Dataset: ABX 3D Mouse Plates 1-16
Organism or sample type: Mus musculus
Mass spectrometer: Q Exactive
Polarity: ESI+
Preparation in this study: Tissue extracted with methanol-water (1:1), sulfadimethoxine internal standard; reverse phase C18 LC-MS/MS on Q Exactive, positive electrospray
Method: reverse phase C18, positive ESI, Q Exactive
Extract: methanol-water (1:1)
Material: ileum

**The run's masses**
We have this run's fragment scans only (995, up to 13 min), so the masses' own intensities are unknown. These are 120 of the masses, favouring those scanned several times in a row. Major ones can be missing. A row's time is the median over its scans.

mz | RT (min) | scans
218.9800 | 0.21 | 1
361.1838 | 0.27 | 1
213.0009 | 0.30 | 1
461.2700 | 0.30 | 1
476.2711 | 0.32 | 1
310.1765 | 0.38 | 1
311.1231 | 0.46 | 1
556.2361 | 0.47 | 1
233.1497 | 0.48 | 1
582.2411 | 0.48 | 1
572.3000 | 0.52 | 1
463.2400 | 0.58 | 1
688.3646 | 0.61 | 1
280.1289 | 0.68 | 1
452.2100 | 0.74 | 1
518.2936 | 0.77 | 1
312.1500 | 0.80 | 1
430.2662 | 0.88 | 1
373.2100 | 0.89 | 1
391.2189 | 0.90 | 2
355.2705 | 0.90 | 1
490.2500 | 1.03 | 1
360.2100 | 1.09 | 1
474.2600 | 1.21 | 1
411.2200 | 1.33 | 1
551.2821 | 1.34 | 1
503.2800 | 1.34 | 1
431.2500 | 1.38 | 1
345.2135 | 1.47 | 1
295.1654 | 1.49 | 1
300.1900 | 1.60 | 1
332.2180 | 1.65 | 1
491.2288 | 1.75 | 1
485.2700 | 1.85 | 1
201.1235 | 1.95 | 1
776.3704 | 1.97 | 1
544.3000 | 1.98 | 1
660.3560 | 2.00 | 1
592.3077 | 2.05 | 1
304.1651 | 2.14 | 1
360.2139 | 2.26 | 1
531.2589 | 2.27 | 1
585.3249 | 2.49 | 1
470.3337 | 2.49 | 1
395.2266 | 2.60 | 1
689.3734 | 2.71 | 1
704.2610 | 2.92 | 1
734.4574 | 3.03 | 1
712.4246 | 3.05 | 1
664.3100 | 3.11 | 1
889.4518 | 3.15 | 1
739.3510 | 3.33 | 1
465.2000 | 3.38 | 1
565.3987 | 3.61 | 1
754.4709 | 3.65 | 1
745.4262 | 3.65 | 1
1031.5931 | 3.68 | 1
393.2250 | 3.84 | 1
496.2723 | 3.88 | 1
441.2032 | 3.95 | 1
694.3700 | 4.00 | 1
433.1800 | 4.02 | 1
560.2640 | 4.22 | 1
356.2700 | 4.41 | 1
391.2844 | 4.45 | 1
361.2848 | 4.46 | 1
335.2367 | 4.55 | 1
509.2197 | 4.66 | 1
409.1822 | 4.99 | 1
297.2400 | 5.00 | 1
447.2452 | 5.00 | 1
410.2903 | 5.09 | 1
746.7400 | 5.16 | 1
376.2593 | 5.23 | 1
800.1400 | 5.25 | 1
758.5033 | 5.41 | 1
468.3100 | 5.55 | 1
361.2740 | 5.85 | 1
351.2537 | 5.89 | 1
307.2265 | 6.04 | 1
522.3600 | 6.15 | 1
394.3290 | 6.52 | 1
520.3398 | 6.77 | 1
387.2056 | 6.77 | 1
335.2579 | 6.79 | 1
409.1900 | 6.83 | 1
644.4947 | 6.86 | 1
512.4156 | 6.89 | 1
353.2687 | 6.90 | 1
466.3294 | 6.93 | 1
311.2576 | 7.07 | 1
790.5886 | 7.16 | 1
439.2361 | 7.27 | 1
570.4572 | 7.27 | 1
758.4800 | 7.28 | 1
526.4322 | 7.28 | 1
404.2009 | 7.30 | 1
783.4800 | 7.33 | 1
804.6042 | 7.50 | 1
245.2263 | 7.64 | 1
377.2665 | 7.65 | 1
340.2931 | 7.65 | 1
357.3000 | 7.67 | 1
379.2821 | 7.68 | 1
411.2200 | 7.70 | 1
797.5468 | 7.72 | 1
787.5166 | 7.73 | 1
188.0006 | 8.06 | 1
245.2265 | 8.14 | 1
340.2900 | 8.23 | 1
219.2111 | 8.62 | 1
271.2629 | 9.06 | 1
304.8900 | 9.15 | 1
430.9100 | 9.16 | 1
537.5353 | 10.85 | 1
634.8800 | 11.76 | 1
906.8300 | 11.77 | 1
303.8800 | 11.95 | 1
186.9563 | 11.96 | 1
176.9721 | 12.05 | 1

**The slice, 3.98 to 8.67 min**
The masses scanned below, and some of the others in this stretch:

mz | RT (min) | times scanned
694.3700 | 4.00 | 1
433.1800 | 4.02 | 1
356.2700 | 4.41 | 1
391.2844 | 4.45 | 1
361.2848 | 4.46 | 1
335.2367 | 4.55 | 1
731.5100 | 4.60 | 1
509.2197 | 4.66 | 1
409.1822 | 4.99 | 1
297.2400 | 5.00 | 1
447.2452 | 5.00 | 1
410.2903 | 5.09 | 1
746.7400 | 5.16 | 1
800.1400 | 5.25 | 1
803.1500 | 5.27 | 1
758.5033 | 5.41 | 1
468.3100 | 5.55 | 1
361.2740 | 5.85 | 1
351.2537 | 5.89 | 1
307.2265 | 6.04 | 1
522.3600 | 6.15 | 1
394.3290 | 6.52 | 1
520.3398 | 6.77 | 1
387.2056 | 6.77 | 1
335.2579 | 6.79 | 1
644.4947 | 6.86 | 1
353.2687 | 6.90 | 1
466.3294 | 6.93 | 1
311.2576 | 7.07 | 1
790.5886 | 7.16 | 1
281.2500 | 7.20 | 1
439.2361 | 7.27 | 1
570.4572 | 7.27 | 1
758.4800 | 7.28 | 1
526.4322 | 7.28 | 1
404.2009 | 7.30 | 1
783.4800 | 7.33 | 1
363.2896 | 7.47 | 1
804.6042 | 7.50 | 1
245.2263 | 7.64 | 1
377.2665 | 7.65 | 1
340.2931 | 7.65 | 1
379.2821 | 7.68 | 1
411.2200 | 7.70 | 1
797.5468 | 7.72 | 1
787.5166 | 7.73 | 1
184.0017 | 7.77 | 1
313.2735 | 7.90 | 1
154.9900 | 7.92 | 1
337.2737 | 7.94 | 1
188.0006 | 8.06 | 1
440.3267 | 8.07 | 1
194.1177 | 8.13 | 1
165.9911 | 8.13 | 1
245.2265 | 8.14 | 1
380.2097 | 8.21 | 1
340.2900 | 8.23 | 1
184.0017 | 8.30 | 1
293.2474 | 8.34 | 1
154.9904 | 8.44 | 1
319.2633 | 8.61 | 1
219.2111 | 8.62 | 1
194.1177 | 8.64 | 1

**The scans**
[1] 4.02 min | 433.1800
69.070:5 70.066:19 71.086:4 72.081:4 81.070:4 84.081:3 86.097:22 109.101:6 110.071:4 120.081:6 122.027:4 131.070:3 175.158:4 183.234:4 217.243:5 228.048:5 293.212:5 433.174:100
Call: Low-mass fragments fit 131.070 C6H11O3+, 120.081 C8H10N+, 110.071 C5H8N3+, 109.101 C8H13+, 86.097 C5H12N+, 84.081 C5H10N+, 81.070 C6H9+, 72.081 C4H10N+, 71.086 C5H11+, 70.066 C4H8N+, 69.070 C5H9+. Formula candidates: C22H29N2O5S+ 0.27.

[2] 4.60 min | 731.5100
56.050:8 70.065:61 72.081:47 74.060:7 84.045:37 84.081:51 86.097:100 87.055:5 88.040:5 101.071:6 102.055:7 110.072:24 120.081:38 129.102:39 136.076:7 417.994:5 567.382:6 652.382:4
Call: Low-mass fragments fit 136.076 C8H10NO+, 120.081 C8H10N+, 110.072 C5H8N3+, 102.055 C4H8NO2+, 101.071 C4H9N2O+, 86.097 C5H12N+, 84.081 C5H10N+, 84.045 C4H6NO+, 74.060 C3H8NO+, 72.081 C4H10N+, 70.065 C4H8N+, 56.050 C3H6N+.

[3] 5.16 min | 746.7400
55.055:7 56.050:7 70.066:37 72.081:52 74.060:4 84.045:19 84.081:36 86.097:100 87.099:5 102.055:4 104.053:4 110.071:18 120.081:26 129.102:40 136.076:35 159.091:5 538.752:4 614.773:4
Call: Low-mass fragments fit 136.076 C8H10NO+, 120.081 C8H10N+, 110.071 C5H8N3+, 86.097 C5H12N+, 84.081 C5H10N+, 84.045 C4H6NO+, 72.081 C4H10N+, 70.066 C4H8N+, 56.050 C3H6N+, 55.055 C4H7+.

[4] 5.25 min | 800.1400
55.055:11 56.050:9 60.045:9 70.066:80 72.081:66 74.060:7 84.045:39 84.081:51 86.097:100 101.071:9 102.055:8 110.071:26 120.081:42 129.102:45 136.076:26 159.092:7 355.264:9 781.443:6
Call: Low-mass fragments fit 159.092 C10H11N2+, 136.076 C8H10NO+, 120.081 C8H10N+, 110.071 C5H8N3+, 102.055 C4H8NO2+, 101.071 C4H9N2O+, 86.097 C5H12N+, 84.081 C5H10N+, 84.045 C4H6NO+, 74.060 C3H8NO+, 72.081 C4H10N+, 70.066 C4H8N+, 60.045 C2H6NO+, 56.050 C3H6N+, 55.055 C4H7+.

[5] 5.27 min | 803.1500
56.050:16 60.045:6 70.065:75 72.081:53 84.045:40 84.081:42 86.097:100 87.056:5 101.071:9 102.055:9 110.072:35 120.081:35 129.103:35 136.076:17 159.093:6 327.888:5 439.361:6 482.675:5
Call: Low-mass fragments fit 159.093 C10H11N2+, 120.081 C8H10N+, 110.072 C5H8N3+, 102.055 C4H8NO2+, 101.071 C4H9N2O+, 86.097 C5H12N+, 84.081 C5H10N+, 84.045 C4H6NO+, 72.081 C4H10N+, 70.065 C4H8N+, 60.045 C2H6NO+, 56.050 C3H6N+.

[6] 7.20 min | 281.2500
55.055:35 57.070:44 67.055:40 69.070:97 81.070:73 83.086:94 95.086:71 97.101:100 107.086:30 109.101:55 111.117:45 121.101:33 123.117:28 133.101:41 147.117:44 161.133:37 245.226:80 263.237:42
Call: Ion formula probably C18H33O2+.
Assigned peaks: 263.237 C18H31O+ loss of H2O | 245.226 C18H29+ loss of 2 H2O | 147.117 C11H15+ | 133.101 C10H13+ | 123.117 C9H15+ | 121.101 C9H13+ | 111.117 C8H15+ | 109.101 C8H13+ | 107.086 C8H11+ | 97.101 C7H13+ | 95.086 C7H11+ | 83.086 C6H11+ | 81.070 C6H9+ | 69.070 C5H9+ | 67.055 C5H7+ | 57.070 C4H9+ | 55.055 C4H7+

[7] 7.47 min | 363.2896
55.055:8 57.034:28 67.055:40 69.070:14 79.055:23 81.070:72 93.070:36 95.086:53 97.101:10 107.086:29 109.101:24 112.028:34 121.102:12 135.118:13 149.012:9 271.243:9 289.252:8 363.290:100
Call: Ion C23H39O3+, likely [M+H-H2O]+ of C23H40O4; structure open.
Assigned peaks: 363.290 precursor | 289.252 C20H33O+ loss of C3H6O2 | 271.243 C20H31+ loss of C3H8O3 | 135.118 C10H15+ | 121.102 C9H13+ | 109.101 C8H13+ | 107.086 C8H11+ | 97.101 C7H13+ | 95.086 C7H11+ | 93.070 C7H9+ | 81.070 C6H9+ | 79.055 C6H7+ | 69.070 C5H9+ | 67.055 C5H7+ | 57.034 C3H5O+ | 55.055 C4H7+

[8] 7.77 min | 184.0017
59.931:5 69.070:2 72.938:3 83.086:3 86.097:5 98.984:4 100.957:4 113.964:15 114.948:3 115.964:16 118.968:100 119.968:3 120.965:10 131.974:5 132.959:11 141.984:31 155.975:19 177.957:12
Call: Reads as inorganic or metal-containing ion.

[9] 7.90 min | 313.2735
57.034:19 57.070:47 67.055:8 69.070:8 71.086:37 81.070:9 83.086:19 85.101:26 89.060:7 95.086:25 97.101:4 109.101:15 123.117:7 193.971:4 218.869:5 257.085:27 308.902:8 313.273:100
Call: Likely the lipid MG 16:0 (C19H38O4, [M+H-H2O]+).
Assigned peaks: 313.273 precursor | 123.117 C9H15+ | 109.101 C8H13+ | 97.101 C7H13+ | 95.086 C7H11+ | 85.101 C6H13+ | 83.086 C6H11+ | 81.070 C6H9+ | 71.086 C5H11+ | 69.070 C5H9+ | 67.055 C5H7+ | 57.070 C4H9+ | 57.034 C3H5O+

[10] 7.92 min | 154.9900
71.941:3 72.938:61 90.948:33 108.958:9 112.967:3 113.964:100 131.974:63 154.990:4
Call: Reads as inorganic or metal-containing ion.

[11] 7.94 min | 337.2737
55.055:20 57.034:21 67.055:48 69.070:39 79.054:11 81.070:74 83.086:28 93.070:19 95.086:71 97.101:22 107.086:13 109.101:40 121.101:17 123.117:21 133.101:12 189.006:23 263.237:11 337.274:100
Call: Tentatively the lipid MG 18:2 (C21H38O4, [M+H-H2O]+).
Assigned peaks: 337.274 precursor | 263.237 C18H31O+ loss of C3H6O2 | 133.101 C10H13+ | 123.117 C9H15+ | 121.101 C9H13+ | 109.101 C8H13+ | 107.086 C8H11+ | 97.101 C7H13+ | 95.086 C7H11+ | 93.070 C7H9+ | 83.086 C6H11+ | 81.070 C6H9+ | 79.054 C6H7+ | 69.070 C5H9+ | 67.055 C5H7+ | 57.034 C3H5O+ | 55.055 C4H7+

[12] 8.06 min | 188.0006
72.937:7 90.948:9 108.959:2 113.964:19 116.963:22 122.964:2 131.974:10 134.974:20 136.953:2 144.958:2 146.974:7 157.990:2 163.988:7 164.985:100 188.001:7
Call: Reads as inorganic or metal-containing ion.

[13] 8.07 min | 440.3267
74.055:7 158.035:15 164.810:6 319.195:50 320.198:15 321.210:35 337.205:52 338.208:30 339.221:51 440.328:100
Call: Formula candidates: C27H42N3O2+ 0.20.

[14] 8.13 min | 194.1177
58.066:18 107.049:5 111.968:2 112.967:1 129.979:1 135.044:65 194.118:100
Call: [M]+ of C11H16NO2; best candidate, uncertain: (4-carboxyphenyl)methyl-trimethylazanium, C[N+](C)(C)Cc1ccc(C(=O)O)cc1.
Chance of each structure for C11H16NO2 [M]+: (4-carboxyphenyl)methyl-trimethylazanium, C[N+](C)(C)Cc1ccc(C(=O)O)cc1: 58% | (3-carboxyphenyl)methyl-trimethylazanium, C[N+](C)(C)Cc1cccc(C(=O)O)c1: 6% | none of these: 36%
Assigned peaks: 194.118 precursor | 135.044 C8H7O2+ loss of C3H9N | 107.049 C7H7O+ loss of C4H9NO | 58.066 C3H8N+

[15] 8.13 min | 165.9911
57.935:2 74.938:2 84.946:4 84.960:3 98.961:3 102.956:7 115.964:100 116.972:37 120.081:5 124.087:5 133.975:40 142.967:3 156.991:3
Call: Reads as inorganic or metal-containing ion.

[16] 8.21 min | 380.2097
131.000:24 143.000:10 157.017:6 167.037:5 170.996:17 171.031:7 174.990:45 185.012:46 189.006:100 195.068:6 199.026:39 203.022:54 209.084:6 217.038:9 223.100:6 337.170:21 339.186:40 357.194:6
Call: Reads as metal adduct ion.

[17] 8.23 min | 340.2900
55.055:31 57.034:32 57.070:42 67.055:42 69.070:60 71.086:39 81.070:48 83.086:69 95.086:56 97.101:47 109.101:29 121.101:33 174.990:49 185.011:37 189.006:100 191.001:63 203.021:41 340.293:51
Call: Low-mass fragments fit 121.101 C9H13+, 109.101 C8H13+, 97.101 C7H13+, 95.086 C7H11+, 83.086 C6H11+, 81.070 C6H9+, 71.086 C5H11+, 69.070 C5H9+, 67.055 C5H7+, 57.070 C4H9+, 57.034 C3H5O+, 55.055 C4H7+.

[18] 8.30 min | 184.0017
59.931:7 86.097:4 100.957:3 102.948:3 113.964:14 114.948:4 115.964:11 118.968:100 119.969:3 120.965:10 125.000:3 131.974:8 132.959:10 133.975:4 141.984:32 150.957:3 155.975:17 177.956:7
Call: Reads as inorganic or metal-containing ion.

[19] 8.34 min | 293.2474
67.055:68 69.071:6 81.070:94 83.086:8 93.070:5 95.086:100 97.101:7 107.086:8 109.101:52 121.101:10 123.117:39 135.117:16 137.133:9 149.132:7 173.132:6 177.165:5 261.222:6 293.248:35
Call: Tentatively the lipid FA 18:3 methyl ester (C19H32O2, [M+H]+).
Assigned peaks: 293.248 precursor | 261.222 C18H29O+ loss of CH4O | 177.165 C13H21+ | 149.132 C11H17+ | 137.133 C10H17+ | 135.117 C10H15+ | 123.117 C9H15+ | 121.101 C9H13+ | 109.101 C8H13+ | 107.086 C8H11+ | 97.101 C7H13+ | 95.086 C7H11+ | 93.070 C7H9+ | 83.086 C6H11+ | 81.070 C6H9+ | 69.071 C5H9+ | 67.055 C5H7+

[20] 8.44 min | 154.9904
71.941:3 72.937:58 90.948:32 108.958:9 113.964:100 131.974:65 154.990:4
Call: Reads as inorganic or metal-containing ion.

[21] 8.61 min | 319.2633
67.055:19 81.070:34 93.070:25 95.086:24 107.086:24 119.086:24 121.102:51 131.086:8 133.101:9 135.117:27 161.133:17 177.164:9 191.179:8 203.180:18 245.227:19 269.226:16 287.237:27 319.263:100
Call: Tentatively the lipid FA 20:3;O methyl ester (C21H36O3, [M+H-H2O]+).
Assigned peaks: 319.263 precursor | 287.237 C20H31O+ loss of CH4O | 269.226 C20H29+ | 245.227 C18H29+ loss of C3H6O2 | 203.180 C15H23+ | 191.179 C14H23+ | 177.164 C13H21+ | 161.133 C12H17+ | 135.117 C10H15+ | 133.101 C10H13+ | 131.086 C10H11+ | 121.102 C9H13+ | 119.086 C9H11+ | 107.086 C8H11+ | 95.086 C7H11+ | 93.070 C7H9+ | 81.070 C6H9+ | 67.055 C5H7+

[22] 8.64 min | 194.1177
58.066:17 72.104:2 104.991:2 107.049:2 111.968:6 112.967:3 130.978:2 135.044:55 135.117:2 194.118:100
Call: [M]+ of C11H16NO2; best candidate, uncertain: (4-carboxyphenyl)methyl-trimethylazanium, C[N+](C)(C)Cc1ccc(C(=O)O)cc1.
Chance of each structure for C11H16NO2 [M]+: (4-carboxyphenyl)methyl-trimethylazanium, C[N+](C)(C)Cc1ccc(C(=O)O)cc1: 58% | (3-carboxyphenyl)methyl-trimethylazanium, C[N+](C)(C)Cc1cccc(C(=O)O)c1: 6% | none of these: 36%
Assigned peaks: 194.118 precursor | 135.044 C8H7O2+ loss of C3H9N | 107.049 C7H7O+ loss of C4H9NO | 58.066 C3H8N+

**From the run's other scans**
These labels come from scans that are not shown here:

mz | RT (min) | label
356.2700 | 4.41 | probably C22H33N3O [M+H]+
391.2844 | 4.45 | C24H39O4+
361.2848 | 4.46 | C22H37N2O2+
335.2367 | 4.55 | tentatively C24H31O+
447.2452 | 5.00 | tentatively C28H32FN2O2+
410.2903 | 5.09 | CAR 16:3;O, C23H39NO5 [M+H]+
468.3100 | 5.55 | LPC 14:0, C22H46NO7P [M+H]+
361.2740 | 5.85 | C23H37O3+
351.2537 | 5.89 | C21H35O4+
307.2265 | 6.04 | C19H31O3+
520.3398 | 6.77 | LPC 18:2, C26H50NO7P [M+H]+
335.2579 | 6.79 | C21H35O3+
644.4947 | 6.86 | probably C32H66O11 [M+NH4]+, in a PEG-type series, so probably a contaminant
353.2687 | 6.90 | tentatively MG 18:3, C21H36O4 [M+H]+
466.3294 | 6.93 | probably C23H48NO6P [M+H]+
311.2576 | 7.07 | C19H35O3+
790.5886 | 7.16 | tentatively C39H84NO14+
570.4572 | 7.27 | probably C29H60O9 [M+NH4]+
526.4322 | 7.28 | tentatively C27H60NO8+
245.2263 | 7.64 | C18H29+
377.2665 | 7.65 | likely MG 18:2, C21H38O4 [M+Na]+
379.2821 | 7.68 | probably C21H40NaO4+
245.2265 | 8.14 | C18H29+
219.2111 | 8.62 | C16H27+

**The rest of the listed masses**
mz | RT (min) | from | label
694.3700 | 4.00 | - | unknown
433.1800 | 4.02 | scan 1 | unknown
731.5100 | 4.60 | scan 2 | unknown
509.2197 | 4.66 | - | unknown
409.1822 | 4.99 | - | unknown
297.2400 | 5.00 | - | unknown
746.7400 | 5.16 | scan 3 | unknown
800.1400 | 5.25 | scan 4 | unknown
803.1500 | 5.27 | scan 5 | unknown
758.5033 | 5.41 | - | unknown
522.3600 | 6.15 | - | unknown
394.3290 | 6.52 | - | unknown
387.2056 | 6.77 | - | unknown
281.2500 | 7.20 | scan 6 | tentatively C18H33O2+
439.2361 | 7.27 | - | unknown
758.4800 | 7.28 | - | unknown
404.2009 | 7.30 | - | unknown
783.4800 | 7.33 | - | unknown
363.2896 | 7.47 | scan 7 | probably C23H40O4 [M+H-H2O]+
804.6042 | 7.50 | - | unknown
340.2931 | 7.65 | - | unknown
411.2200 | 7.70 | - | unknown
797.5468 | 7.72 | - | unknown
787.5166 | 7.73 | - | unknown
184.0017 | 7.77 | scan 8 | probably an inorganic or metal-containing ion
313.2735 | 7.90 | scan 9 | likely MG 16:0, C19H38O4 [M+H-H2O]+
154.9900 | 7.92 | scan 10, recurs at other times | probably an inorganic or metal-containing ion (perhaps background, or a peak's tail)
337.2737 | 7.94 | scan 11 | tentatively MG 18:2, C21H38O4 [M+H-H2O]+
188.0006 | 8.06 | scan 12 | probably an inorganic or metal-containing ion
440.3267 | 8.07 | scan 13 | unknown
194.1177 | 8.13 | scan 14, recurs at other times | tentatively (4-carboxyphenyl)methyl-trimethylazanium, C11H16NO2 [M]+, usually a lab contaminant (perhaps background, or a peak's tail)
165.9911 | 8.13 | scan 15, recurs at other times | probably an inorganic or metal-containing ion (perhaps background, or a peak's tail)
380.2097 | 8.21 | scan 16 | probably a metal adduct ion
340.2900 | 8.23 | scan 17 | unknown
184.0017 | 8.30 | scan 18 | probably an inorganic or metal-containing ion
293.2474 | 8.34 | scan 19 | tentatively FA 18:3 methyl ester, C19H32O2 [M+H]+
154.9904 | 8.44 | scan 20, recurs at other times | probably an inorganic or metal-containing ion (perhaps background, or a peak's tail)
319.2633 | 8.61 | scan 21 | tentatively FA 20:3;O methyl ester, C21H36O3 [M+H-H2O]+
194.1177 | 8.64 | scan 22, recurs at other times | tentatively (4-carboxyphenyl)methyl-trimethylazanium, C11H16NO2 [M]+, usually a lab contaminant (perhaps background, or a peak's tail)